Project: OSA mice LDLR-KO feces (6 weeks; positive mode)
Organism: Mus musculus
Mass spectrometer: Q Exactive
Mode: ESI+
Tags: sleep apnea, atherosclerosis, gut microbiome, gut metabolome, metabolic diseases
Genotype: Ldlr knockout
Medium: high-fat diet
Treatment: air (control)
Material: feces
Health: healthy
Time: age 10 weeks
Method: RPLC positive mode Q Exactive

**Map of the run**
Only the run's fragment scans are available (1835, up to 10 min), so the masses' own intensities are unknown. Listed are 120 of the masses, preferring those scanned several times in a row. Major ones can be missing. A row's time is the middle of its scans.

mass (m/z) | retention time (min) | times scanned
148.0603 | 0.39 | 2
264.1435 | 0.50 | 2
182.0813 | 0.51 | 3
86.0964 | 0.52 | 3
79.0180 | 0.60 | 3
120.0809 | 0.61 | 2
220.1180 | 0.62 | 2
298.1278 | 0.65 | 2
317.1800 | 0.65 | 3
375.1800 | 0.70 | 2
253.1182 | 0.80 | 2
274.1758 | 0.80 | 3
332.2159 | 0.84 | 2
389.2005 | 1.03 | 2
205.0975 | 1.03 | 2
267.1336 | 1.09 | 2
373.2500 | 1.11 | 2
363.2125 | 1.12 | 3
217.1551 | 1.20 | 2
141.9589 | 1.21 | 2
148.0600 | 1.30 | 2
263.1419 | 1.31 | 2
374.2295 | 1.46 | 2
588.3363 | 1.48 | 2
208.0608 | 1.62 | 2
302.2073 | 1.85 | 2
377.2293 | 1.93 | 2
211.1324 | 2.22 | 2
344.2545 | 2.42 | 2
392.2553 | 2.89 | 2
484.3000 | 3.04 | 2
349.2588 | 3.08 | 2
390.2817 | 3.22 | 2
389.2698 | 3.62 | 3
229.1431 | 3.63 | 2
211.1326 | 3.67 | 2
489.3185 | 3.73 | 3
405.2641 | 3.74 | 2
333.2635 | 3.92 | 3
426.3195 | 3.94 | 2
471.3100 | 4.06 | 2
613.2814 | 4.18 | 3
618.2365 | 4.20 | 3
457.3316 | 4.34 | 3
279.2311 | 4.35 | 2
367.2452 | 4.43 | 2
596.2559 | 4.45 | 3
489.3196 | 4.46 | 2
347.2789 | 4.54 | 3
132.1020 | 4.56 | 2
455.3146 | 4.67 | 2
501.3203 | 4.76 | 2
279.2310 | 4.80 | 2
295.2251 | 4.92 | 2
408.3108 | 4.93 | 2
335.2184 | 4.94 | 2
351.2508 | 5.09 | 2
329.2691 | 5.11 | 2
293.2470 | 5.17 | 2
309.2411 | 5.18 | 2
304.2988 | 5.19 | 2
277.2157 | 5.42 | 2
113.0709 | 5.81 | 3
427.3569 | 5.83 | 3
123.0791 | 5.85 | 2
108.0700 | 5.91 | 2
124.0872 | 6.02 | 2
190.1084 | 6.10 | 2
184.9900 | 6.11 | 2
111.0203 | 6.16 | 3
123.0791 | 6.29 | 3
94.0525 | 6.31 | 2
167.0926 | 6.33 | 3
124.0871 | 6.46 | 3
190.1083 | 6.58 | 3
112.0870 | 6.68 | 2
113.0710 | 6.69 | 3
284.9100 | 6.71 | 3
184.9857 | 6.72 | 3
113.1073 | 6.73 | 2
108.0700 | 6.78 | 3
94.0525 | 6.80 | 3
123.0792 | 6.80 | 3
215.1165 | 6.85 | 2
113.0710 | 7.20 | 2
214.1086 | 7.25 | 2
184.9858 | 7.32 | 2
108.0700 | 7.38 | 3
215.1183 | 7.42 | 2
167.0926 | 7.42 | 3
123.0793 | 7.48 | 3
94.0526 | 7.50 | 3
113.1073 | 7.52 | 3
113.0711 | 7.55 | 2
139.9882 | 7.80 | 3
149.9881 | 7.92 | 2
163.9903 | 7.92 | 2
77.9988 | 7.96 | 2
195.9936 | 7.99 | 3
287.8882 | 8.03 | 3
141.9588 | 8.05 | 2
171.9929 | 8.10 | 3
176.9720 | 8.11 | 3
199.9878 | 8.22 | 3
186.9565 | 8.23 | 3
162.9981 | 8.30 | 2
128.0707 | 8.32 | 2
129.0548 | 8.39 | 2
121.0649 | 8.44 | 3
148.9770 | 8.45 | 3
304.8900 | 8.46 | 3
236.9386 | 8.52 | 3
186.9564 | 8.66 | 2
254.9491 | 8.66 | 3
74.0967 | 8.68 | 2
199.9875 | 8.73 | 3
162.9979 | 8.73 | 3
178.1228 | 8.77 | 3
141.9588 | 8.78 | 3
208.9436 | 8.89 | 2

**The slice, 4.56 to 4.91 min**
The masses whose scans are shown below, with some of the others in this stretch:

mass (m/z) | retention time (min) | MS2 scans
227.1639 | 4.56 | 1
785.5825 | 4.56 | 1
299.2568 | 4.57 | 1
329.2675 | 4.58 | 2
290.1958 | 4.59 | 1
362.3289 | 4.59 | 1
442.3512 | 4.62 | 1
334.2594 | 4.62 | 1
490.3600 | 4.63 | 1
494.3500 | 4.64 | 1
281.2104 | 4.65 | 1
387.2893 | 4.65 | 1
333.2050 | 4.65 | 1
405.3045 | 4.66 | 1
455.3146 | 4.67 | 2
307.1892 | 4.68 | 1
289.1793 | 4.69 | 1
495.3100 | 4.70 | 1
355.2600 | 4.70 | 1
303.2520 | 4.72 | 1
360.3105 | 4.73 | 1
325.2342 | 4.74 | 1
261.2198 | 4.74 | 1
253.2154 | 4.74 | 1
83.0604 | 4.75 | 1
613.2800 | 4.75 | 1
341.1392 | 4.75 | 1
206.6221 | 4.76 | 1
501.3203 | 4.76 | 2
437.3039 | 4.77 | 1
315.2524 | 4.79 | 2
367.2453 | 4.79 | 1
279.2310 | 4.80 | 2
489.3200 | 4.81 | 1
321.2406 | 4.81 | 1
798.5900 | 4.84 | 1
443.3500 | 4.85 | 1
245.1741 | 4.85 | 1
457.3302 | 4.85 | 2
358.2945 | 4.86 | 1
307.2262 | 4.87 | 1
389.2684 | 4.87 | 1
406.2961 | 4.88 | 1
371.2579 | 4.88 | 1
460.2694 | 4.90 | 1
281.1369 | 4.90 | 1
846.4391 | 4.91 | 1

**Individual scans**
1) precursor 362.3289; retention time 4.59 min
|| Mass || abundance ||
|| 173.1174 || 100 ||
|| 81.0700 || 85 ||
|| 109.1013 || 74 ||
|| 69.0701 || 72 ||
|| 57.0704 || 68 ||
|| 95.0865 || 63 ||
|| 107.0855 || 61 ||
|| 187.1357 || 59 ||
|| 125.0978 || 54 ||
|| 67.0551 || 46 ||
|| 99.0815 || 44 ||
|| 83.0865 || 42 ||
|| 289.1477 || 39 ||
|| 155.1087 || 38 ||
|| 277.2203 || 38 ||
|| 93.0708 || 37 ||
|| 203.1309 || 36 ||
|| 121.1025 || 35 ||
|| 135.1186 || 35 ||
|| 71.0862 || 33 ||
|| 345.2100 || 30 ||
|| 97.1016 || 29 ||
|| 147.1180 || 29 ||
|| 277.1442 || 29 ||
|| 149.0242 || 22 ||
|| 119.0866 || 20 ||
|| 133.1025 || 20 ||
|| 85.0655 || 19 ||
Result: Likely formula C20H40O4 ([M+NH4]+, ion C20H44NO4+).
Assigned peaks: 173.1174 C9H17O3+ | 147.1180 C11H15+ | 133.1025 C10H13+ | 121.1025 C9H13+ | 119.0866 C9H11+ | 109.1013 C8H13+ | 107.0855 C8H11+ | 99.0815 C6H11O+ | 97.1016 C7H13+ | 95.0865 C7H11+ | 93.0708 C7H9+ | 85.0655 C5H9O+ | 83.0865 C6H11+ | 81.0700 C6H9+ | 71.0862 C5H11+ | 69.0701 C5H9+ | 67.0551 C5H7+ | 57.0704 C4H9+

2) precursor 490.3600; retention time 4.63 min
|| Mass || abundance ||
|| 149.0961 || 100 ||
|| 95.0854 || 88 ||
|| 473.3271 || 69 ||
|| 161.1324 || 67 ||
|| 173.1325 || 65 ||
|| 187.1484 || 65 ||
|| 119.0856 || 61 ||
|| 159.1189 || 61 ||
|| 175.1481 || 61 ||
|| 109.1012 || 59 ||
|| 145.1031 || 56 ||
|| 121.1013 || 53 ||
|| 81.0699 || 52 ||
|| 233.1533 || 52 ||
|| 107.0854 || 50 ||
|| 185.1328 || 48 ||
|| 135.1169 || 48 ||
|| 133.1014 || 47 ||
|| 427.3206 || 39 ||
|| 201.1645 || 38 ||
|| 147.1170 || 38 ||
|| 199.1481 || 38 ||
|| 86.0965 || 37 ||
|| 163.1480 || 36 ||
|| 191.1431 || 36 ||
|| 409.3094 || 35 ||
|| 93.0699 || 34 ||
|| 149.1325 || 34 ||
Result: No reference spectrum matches. No confident formula. Fragments with one fitting formula: 161.1324 C12H17+, 149.1325 C11H17+, 147.1170 C11H15+, 135.1169 C10H15+, 133.1014 C10H13+, 121.1013 C9H13+, 119.0856 C9H11+, 109.1012 C8H13+, 107.0854 C8H11+, 95.0854 C7H11+, 93.0699 C7H9+, 86.0965 C5H12N+, 81.0699 C6H9+. Often a marker: 86.0965 (leucine or isoleucine immonium); isomers are possible.

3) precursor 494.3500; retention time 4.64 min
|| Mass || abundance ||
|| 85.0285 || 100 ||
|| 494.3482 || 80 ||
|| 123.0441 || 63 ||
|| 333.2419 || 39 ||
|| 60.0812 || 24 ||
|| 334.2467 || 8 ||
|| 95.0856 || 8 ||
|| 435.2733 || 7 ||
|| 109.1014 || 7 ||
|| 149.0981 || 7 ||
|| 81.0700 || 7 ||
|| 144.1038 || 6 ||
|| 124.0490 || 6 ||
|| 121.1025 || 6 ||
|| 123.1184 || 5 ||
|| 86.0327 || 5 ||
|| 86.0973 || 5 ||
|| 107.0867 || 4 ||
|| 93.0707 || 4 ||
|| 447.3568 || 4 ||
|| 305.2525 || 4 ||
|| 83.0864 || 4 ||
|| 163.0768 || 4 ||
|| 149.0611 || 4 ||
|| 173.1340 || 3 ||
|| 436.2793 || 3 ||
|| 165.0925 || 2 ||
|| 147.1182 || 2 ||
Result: acylcarnitine; CAR 21:4;O2; C28H47NO6; [M+H]+. Only the carbons, unsaturation and extra oxygens of the chain are known.
Assigned peaks: 494.3482 precursor | 435.2733 C25H39O6+ | 333.2419 C21H33O3+ | 123.0441 C7H7O2+ | 121.1025 C9H13+ | 109.1014 C8H13+ | 107.0867 C8H11+ | 95.0856 C7H11+ | 93.0707 C7H9+ | 86.0973 C5H12N+ | 85.0285 C4H5O2+ | 81.0700 C6H9+ | 60.0812 C3H10N+

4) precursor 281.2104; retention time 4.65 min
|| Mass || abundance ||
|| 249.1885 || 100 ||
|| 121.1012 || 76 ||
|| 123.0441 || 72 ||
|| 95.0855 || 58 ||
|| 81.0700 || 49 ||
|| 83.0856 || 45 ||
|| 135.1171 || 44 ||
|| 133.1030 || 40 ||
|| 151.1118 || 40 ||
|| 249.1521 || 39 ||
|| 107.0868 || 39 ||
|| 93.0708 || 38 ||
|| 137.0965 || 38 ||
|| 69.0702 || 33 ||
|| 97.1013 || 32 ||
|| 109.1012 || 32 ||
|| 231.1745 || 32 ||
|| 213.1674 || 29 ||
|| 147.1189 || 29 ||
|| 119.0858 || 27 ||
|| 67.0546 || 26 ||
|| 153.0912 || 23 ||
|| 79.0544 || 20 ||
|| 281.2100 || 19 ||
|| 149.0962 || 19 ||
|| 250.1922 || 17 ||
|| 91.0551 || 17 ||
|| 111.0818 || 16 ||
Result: The ion is C17H29O3+.
Assigned peaks: 281.2100 precursor | 231.1745 C16H23O+ | 153.0912 C9H13O2+ | 151.1118 C10H15O+ | 149.0962 C10H13O+ | 137.0965 C9H13O+ | 135.1171 C10H15+ | 123.0441 C7H7O2+ | 121.1012 C9H13+ | 119.0858 C9H11+ | 111.0818 C7H11O+ | 109.1012 C8H13+ | 107.0868 C8H11+ | 97.1013 C7H13+ | 95.0855 C7H11+ | 93.0708 C7H9+ | 91.0551 C7H7+ | 83.0856 C6H11+ | 81.0700 C6H9+ | 79.0544 C6H7+ | 69.0702 C5H9+ | 67.0546 C5H7+

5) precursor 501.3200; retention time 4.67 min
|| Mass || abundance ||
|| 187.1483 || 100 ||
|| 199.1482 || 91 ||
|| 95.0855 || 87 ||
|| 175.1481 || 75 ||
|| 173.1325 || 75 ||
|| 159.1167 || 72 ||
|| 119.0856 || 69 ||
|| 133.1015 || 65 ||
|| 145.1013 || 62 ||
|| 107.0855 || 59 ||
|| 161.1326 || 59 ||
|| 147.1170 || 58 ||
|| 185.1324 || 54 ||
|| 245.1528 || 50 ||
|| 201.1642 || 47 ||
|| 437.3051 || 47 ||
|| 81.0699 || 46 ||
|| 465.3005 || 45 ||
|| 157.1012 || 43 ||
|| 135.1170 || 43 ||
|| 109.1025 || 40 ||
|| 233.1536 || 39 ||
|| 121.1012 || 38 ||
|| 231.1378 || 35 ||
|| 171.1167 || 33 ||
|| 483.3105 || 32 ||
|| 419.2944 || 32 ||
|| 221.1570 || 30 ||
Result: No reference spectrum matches. No confident formula. Neutral losses: H2O to 483.3105, 2 H2O to 465.3005, CH2O2 + H2O to 437.3051. Fragments with one fitting formula: 173.1325 C13H17+, 161.1326 C12H17+, 159.1167 C12H15+, 157.1012 C12H13+, 147.1170 C11H15+, 145.1013 C11H13+, 135.1170 C10H15+, 133.1015 C10H13+, 121.1012 C9H13+, 119.0856 C9H11+, 109.1025 C8H13+, 107.0855 C8H11+, 95.0855 C7H11+, 81.0699 C6H9+.

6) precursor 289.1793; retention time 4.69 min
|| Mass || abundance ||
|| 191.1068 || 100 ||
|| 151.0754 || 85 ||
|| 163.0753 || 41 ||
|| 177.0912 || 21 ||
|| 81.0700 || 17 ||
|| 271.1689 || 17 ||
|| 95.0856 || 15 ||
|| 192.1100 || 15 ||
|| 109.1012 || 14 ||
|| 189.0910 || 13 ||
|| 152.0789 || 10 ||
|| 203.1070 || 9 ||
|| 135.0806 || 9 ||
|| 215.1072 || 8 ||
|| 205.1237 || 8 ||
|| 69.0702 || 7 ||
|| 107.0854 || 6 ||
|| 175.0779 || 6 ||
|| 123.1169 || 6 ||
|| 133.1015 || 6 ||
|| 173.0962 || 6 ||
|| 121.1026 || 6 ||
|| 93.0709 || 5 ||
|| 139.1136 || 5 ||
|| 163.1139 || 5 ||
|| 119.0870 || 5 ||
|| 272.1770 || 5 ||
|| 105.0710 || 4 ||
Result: Likely formula C18H24O3 ([M+H]+, ion C18H25O3+).
Assigned peaks: 271.1689 C18H23O2+ | 215.1072 C14H15O2+ | 205.1237 C13H17O2+ | 203.1070 C13H15O2+ | 191.1068 C12H15O2+ | 189.0910 C12H13O2+ | 177.0912 C11H13O2+ | 173.0962 C12H13O+ | 163.0753 C10H11O2+ | 151.0754 C9H11O2+ | 135.0806 C9H11O+ | 133.1015 C10H13+ | 123.1169 C9H15+ | 121.1026 C9H13+ | 119.0870 C9H11+ | 109.1012 C8H13+ | 107.0854 C8H11+ | 105.0710 C8H9+ | 95.0856 C7H11+ | 93.0709 C7H9+ | 81.0700 C6H9+ | 69.0702 C5H9+

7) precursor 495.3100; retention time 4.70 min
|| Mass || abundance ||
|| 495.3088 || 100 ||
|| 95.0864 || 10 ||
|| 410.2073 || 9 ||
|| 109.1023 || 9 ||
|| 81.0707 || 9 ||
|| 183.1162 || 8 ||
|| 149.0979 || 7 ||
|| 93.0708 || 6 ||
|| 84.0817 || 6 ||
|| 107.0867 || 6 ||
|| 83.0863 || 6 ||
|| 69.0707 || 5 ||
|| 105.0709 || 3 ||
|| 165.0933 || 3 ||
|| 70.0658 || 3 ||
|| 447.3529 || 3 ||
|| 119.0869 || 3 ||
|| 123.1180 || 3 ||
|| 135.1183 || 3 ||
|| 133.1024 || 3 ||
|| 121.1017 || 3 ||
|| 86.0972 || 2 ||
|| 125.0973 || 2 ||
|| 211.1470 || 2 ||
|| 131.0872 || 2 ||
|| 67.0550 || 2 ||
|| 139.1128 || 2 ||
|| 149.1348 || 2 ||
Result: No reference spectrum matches. No confident formula. Fragments with one fitting formula: 139.1128 C9H15O+, 135.1183 C10H15+, 125.0973 C8H13O+, 123.1180 C9H15+, 121.1017 C9H13+, 109.1023 C8H13+, 107.0867 C8H11+, 105.0709 C8H9+, 95.0864 C7H11+, 93.0708 C7H9+, 86.0972 C5H12N+, 84.0817 C5H10N+, 83.0863 C6H11+, 81.0707 C6H9+, 70.0658 C4H8N+, 69.0707 C5H9+, 67.0550 C5H7+. Often a marker: 86.0972 (leucine or isoleucine immonium), 84.0817 (lysine or pipecolate immonium), 70.0658 (proline immonium); isomers are possible.

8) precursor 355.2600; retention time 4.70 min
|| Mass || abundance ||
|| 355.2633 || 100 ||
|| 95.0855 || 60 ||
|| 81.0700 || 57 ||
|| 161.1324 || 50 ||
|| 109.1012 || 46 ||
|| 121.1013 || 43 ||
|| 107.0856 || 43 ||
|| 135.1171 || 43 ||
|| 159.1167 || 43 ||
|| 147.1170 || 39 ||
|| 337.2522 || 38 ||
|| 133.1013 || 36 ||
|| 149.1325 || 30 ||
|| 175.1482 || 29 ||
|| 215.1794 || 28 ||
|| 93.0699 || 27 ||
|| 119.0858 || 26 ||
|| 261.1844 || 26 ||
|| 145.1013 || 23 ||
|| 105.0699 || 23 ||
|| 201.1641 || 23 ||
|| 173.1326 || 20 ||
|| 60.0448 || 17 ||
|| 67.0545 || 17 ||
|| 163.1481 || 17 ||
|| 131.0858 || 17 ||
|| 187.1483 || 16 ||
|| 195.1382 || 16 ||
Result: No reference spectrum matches. Ranked ion formulas (unconfirmed): C19H35N2O4+ 0.29. Neutral losses: H2O to 337.2522. Fragments with one fitting formula: 173.1326 C13H17+, 163.1481 C12H19+, 161.1324 C12H17+, 159.1167 C12H15+, 149.1325 C11H17+, 147.1170 C11H15+, 145.1013 C11H13+, 135.1171 C10H15+, 133.1013 C10H13+, 131.0858 C10H11+, 121.1013 C9H13+, 119.0858 C9H11+, 109.1012 C8H13+, 107.0856 C8H11+, 105.0699 C8H9+, 95.0855 C7H11+, 93.0699 C7H9+, 81.0700 C6H9+, 67.0545 C5H7+, 60.0448 C2H6NO+.

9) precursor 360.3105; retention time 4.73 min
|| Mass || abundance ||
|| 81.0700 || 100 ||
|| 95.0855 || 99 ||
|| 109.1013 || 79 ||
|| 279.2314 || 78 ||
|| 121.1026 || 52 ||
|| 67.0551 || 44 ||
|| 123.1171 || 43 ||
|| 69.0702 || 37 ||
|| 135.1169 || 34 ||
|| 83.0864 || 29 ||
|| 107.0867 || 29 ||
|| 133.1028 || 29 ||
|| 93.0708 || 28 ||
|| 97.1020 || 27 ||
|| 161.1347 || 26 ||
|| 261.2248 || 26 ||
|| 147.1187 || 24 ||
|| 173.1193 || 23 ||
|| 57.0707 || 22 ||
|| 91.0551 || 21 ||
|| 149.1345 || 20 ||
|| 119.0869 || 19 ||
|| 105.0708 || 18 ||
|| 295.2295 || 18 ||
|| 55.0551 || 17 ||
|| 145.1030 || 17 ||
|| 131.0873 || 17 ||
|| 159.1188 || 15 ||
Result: Likely formula C20H38O4 ([M+NH4]+, ion C20H42NO4+).
Assigned peaks: 279.2314 C18H31O2+ | 135.1169 C10H15+ | 123.1171 C9H15+ | 121.1026 C9H13+ | 119.0869 C9H11+ | 109.1013 C8H13+ | 107.0867 C8H11+ | 105.0708 C8H9+ | 97.1020 C7H13+ | 95.0855 C7H11+ | 93.0708 C7H9+ | 91.0551 C7H7+ | 83.0864 C6H11+ | 81.0700 C6H9+ | 69.0702 C5H9+ | 67.0551 C5H7+ | 57.0707 C4H9+ | 55.0551 C4H7+

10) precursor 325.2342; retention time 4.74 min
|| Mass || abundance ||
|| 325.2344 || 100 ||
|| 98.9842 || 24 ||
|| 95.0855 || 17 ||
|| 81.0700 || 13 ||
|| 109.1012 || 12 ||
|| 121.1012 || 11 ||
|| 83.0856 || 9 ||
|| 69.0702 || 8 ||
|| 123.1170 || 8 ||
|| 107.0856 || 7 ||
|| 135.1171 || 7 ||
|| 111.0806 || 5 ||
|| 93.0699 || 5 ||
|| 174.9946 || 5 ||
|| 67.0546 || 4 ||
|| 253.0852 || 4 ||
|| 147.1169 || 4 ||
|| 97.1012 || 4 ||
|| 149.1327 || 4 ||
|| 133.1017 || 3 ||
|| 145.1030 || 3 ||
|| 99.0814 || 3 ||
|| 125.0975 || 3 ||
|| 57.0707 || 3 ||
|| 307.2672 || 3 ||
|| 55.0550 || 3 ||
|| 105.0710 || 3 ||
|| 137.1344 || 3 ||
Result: Ion formula probably C19H33O4+. This scan alone may not settle the call.
Assigned peaks: 325.2344 precursor | 149.1327 C11H17+ | 147.1169 C11H15+ | 135.1171 C10H15+ | 133.1017 C10H13+ | 125.0975 C8H13O+ | 123.1170 C9H15+ | 121.1012 C9H13+ | 111.0806 C7H11O+ | 109.1012 C8H13+ | 107.0856 C8H11+ | 105.0710 C8H9+ | 99.0814 C6H11O+ | 97.1012 C7H13+ | 95.0855 C7H11+ | 93.0699 C7H9+ | 83.0856 C6H11+ | 81.0700 C6H9+ | 69.0702 C5H9+ | 67.0546 C5H7+ | 57.0707 C4H9+ | 55.0550 C4H7+

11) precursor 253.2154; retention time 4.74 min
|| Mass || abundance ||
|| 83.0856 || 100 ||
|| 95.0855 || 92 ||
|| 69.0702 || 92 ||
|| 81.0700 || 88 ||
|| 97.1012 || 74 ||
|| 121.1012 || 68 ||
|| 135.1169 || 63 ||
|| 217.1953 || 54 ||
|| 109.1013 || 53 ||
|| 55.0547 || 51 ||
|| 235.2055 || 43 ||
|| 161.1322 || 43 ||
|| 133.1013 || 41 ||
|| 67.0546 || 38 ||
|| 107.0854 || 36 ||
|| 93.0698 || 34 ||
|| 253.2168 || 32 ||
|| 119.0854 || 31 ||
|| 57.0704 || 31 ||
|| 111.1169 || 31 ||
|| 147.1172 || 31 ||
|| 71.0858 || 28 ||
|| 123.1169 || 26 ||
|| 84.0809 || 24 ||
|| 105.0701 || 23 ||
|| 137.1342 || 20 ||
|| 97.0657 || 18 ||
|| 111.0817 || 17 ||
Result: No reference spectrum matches. No confident formula. Neutral losses: H2O to 235.2055, 2 H2O to 217.1953. Fragments with one fitting formula: 135.1169 C10H15+, 123.1169 C9H15+, 121.1012 C9H13+, 111.1169 C8H15+, 111.0817 C7H11O+, 109.1013 C8H13+, 107.0854 C8H11+, 97.1012 C7H13+, 95.0855 C7H11+, 93.0698 C7H9+, 83.0856 C6H11+, 81.0700 C6H9+, 71.0858 C5H11+, 69.0702 C5H9+, 67.0546 C5H7+, 57.0704 C4H9+, 55.0547 C4H7+.

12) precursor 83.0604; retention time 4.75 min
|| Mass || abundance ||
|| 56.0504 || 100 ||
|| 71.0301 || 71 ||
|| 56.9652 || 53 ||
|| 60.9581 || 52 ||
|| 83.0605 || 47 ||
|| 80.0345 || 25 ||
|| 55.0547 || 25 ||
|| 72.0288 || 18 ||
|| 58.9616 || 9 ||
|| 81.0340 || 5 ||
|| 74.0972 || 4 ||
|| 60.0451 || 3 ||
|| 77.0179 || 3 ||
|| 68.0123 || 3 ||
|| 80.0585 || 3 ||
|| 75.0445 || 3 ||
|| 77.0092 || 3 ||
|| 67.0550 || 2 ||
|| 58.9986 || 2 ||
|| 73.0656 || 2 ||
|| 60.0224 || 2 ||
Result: The ion is C4H7N2+. This scan alone may not settle the call. Much of the strong signal is not assigned to this ion.

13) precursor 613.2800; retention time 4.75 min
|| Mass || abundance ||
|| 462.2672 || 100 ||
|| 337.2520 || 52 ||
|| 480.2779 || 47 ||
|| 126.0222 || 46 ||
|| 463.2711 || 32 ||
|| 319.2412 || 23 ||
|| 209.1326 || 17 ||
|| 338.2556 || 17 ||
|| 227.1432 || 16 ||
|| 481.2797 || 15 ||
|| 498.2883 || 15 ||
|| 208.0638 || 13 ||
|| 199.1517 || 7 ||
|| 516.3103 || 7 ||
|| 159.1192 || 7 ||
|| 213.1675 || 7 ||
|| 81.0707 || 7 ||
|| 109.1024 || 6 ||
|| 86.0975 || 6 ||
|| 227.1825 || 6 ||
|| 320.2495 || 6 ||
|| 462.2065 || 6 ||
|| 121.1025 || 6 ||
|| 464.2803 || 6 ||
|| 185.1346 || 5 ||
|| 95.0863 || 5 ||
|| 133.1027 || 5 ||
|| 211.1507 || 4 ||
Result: Tentatively 3-Sulfocholyltaurine, CC(CCC(=O)NCCS(=O)(=O)O)C1CCC2C3C(O)CC4CC(OS(=O)(=O)O)CCC4(C)C3CC(O)C12C or a related isomer (C26H45NO10S2, [M+NH4]+). Class: Steroids and steroid derivatives.
Structure candidates for C26H45NO10S2 [M+NH4]+, most likely first: 3-Sulfocholyltaurine, CC(CCC(=O)NCCS(=O)(=O)O)C1CCC2C3C(O)CC4CC(OS(=O)(=O)O)CCC4(C)C3CC(O)C12C: 28% | CC(CCC(=O)NCCS(=O)(=O)O)C1CCC2C3C(OS(=O)(=O)O)CC4CC(O)CCC4(C)C3CC(O)C12C: 14% | CC(CCC(=O)NCCS(=O)(=O)O)C1CCC2C3C(O)CC4CC(O)CCC4(C)C3CC(OS(=O)(=O)O)C12C (in silico): 3% | not listed: 55%
Assigned peaks: 498.2883 C23H48NO6S2+ | 227.1825 C14H27S+ | 227.1432 C16H19O+ | 213.1675 C13H25S+ | 211.1507 C13H23S+ | 208.0638 C7H14NO4S+ | 199.1517 C12H23S+ | 185.1346 C11H21S+ | 159.1192 C9H19S+ | 126.0222 C2H8NO3S+ | 121.1025 C9H13+ | 109.1024 C8H13+ | 95.0863 C7H11+ | 86.0975 C5H12N+ | 81.0707 C6H9+

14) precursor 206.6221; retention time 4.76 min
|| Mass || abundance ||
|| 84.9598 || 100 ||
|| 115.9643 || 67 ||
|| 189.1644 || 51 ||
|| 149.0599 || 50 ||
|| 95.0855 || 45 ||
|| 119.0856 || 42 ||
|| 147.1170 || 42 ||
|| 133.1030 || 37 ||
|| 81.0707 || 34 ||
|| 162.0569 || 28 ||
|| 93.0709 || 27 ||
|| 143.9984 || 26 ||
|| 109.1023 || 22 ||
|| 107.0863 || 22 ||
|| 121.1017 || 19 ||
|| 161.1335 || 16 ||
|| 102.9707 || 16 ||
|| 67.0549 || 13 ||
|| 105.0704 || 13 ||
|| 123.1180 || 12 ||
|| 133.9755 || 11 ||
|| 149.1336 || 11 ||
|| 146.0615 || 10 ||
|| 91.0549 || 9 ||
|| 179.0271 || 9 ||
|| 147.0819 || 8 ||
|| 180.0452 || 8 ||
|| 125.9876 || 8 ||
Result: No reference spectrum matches. No confident formula.

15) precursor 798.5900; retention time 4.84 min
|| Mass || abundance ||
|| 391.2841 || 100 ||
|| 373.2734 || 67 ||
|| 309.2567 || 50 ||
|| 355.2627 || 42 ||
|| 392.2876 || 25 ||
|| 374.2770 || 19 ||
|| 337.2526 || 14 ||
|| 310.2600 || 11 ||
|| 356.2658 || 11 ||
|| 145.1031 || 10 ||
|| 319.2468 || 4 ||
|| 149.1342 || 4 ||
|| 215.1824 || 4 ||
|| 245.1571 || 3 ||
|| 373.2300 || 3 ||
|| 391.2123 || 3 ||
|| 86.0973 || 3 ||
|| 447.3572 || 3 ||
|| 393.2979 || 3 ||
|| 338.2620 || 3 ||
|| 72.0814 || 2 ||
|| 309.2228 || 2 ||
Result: Tentatively 12-Ketolithocholic acid, CC(CCC(=O)O)C1CCC2C3CCC4CC(O)CCC4(C)C3CC(=O)C12C or a related isomer (C24H38O4, [2M+NH4]+). Another ion of the same compound would help confirm this.
Assigned peaks: 391.2841 C24H39O4+ | 373.2734 C24H37O3+ | 355.2627 C24H35O2+ | 337.2526 C24H33O+ | 319.2468 C17H35O5+ | 309.2567 C23H33+

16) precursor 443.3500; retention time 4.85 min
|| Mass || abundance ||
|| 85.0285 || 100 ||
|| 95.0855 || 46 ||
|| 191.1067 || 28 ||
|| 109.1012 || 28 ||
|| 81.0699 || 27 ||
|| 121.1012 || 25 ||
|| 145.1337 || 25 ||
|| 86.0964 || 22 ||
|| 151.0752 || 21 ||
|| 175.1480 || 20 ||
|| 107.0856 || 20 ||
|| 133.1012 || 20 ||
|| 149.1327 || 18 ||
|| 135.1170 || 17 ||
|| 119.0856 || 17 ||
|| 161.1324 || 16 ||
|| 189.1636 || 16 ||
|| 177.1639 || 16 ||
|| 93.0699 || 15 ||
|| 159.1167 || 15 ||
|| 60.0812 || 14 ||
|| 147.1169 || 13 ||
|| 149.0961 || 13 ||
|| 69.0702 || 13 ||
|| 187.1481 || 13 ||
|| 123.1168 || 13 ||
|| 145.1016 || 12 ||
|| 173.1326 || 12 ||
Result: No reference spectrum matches. Ranked ion formulas (unconfirmed): C24H47N2O5+ 0.18. Fragments with one fitting formula: 173.1326 C13H17+, 161.1324 C12H17+, 159.1167 C12H15+, 149.1327 C11H17+, 147.1169 C11H15+, 145.1016 C11H13+, 135.1170 C10H15+, 133.1012 C10H13+, 123.1168 C9H15+, 121.1012 C9H13+, 119.0856 C9H11+, 109.1012 C8H13+, 107.0856 C8H11+, 95.0855 C7H11+, 93.0699 C7H9+, 86.0964 C5H12N+, 85.0285 C4H5O2+, 81.0699 C6H9+, 69.0702 C5H9+, 60.0812 C3H10N+. Often a marker: 86.0964 (leucine or isoleucine immonium), 85.0285 (the acylcarnitine marker); isomers are possible.

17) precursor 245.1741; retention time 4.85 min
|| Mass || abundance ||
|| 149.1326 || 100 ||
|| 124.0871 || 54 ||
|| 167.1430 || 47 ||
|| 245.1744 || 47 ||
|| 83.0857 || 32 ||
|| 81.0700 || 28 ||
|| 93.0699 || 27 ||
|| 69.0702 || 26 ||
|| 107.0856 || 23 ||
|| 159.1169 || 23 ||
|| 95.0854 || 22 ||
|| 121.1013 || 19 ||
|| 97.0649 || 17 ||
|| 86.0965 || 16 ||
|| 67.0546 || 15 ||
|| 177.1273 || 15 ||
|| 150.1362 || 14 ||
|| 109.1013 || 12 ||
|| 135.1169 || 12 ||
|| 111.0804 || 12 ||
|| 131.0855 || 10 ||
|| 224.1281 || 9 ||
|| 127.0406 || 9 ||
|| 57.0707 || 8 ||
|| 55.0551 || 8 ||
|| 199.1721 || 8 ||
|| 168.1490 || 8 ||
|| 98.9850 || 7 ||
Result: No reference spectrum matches. No confident formula. Fragments with one fitting formula: 109.1013 C8H13+, 95.0854 C7H11+, 86.0965 C5H12N+, 83.0857 C6H11+, 81.0700 C6H9+, 69.0702 C5H9+, 67.0546 C5H7+, 57.0707 C4H9+, 55.0551 C4H7+. Often a marker: 86.0965 (leucine or isoleucine immonium); isomers are possible.

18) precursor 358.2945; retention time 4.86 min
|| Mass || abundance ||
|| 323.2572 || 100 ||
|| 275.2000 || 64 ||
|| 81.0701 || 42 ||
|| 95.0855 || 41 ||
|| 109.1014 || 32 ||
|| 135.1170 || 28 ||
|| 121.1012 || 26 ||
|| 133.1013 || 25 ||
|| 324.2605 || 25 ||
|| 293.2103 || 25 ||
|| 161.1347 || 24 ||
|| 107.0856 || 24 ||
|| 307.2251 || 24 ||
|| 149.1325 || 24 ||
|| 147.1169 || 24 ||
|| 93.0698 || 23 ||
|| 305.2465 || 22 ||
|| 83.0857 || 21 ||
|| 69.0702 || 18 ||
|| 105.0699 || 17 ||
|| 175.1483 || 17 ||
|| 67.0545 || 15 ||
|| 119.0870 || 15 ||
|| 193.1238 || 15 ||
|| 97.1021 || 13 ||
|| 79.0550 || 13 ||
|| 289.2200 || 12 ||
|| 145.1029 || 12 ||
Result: Ion formula probably C20H40NO4+.
Assigned peaks: 323.2572 C20H35O3+ | 305.2465 C20H33O2+ | 193.1238 C12H17O2+ | 175.1483 C13H19+ | 149.1325 C11H17+ | 147.1169 C11H15+ | 135.1170 C10H15+ | 133.1013 C10H13+ | 121.1012 C9H13+ | 119.0870 C9H11+ | 109.1014 C8H13+ | 107.0856 C8H11+ | 105.0699 C8H9+ | 97.1021 C7H13+ | 95.0855 C7H11+ | 93.0698 C7H9+ | 83.0857 C6H11+ | 81.0701 C6H9+ | 79.0550 C6H7+ | 69.0702 C5H9+ | 67.0545 C5H7+

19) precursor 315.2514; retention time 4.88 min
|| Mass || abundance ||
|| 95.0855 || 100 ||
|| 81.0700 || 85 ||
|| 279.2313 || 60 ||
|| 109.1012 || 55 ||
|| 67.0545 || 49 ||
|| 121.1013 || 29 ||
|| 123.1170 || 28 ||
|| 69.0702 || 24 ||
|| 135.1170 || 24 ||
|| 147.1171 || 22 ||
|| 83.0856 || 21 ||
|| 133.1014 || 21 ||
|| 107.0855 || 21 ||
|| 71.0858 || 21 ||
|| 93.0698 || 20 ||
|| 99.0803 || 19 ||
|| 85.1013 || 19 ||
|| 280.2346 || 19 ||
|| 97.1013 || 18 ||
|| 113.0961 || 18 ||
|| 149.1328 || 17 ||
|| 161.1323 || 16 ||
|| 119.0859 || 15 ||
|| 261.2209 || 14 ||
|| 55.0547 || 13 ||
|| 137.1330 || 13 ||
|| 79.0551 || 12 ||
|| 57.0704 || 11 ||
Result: Likely formula C18H34O4 ([M+H]+, ion C18H35O4+). This scan alone may not settle the call.
Assigned peaks: 279.2313 C18H31O2+ | 261.2209 C18H29O+ | 161.1323 C12H17+ | 149.1328 C11H17+ | 147.1171 C11H15+ | 137.1330 C10H17+ | 135.1170 C10H15+ | 133.1014 C10H13+ | 123.1170 C9H15+ | 121.1013 C9H13+ | 119.0859 C9H11+ | 113.0961 C7H13O+ | 109.1012 C8H13+ | 107.0855 C8H11+ | 99.0803 C6H11O+ | 97.1013 C7H13+ | 95.0855 C7H11+ | 93.0698 C7H9+ | 85.1013 C6H13+ | 83.0856 C6H11+ | 81.0700 C6H9+ | 79.0551 C6H7+ | 71.0858 C5H11+ | 69.0702 C5H9+ | 67.0545 C5H7+ | 57.0704 C4H9+ | 55.0547 C4H7+

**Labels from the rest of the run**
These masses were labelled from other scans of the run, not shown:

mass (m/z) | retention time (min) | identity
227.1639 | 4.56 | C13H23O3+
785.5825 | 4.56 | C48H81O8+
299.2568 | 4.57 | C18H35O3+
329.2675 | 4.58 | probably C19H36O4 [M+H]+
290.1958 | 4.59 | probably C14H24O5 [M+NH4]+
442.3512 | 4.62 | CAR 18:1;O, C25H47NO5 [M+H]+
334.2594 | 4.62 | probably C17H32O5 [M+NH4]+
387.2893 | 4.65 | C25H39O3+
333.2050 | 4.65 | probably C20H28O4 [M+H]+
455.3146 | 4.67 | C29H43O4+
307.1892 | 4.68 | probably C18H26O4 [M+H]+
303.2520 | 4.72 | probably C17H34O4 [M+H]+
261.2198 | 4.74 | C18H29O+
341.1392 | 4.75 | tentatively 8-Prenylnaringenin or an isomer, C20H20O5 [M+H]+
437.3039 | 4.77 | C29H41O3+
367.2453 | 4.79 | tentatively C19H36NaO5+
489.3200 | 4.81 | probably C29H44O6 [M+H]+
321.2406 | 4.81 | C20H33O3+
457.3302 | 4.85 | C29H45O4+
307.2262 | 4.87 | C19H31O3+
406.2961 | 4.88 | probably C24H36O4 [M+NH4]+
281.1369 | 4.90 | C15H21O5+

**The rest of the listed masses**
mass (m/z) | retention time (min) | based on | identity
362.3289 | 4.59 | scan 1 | probably C20H40O4 [M+NH4]+
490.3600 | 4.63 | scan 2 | unknown
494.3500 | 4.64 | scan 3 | CAR 21:4;O2, C28H47NO6 [M+H]+
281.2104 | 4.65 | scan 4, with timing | probably [M+H-2H2O]+ of the molecule that gives 334.2594 (C17H32O5)
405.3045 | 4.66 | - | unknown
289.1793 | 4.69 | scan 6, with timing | probably [M+H-H2O]+ of the molecule that gives 307.1892 (C18H26O4)
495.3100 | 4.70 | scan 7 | unknown
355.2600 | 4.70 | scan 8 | unknown
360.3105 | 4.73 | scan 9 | probably C20H38O4 [M+NH4]+
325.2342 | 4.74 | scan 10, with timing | tentatively C19H33O4+, though it may just be [M+Na]+ of the molecule that gives 303.2520 (C17H34O4)
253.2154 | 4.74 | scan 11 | unknown
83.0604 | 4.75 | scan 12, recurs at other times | probably C4H7N2+ (the spectrum may be mixed) (perhaps background, or a peak's tail)
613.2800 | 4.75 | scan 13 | tentatively 3-Sulfocholyltaurine or an isomer, C26H45NO10S2 [M+NH4]+
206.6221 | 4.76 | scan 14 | unknown
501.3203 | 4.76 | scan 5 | unknown
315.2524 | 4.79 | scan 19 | probably C18H34O4 [M+H]+
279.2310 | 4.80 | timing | probably [M+H-2H2O]+ of the molecule that gives 315.2524 (C18H34O4)
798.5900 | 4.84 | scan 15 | tentatively 12-Ketolithocholic acid or an isomer, C24H38O4 [2M+NH4]+
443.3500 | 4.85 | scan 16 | unknown
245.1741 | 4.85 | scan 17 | unknown
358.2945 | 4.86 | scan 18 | tentatively C20H40NO4+
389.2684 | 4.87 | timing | probably [M+H]+ of the molecule that gives 406.2961 (C24H36O4)
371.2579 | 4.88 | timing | probably [M+H-H2O]+ of the molecule that gives 406.2961 (C24H36O4)
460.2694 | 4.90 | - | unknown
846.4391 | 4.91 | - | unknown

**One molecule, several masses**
- At 4.62 min, 2 masses probably come from one molecule, C17H32O5: 334.2594 [M+NH4]+ and 281.2104 [M+H-2H2O]+.
- At 4.68 min, 2 masses probably come from one molecule, C18H26O4: 307.1892 [M+H]+ and 289.1793 [M+H-H2O]+.
- At 4.79 min, 2 masses probably come from one molecule, C18H34O4: 315.2524 [M+H]+ and 279.2310 [M+H-2H2O]+.
- At 4.88 min, 3 masses probably come from one molecule, C24H36O4: 406.2961 [M+NH4]+, 389.2684 [M+H]+ and 371.2579 [M+H-H2O]+.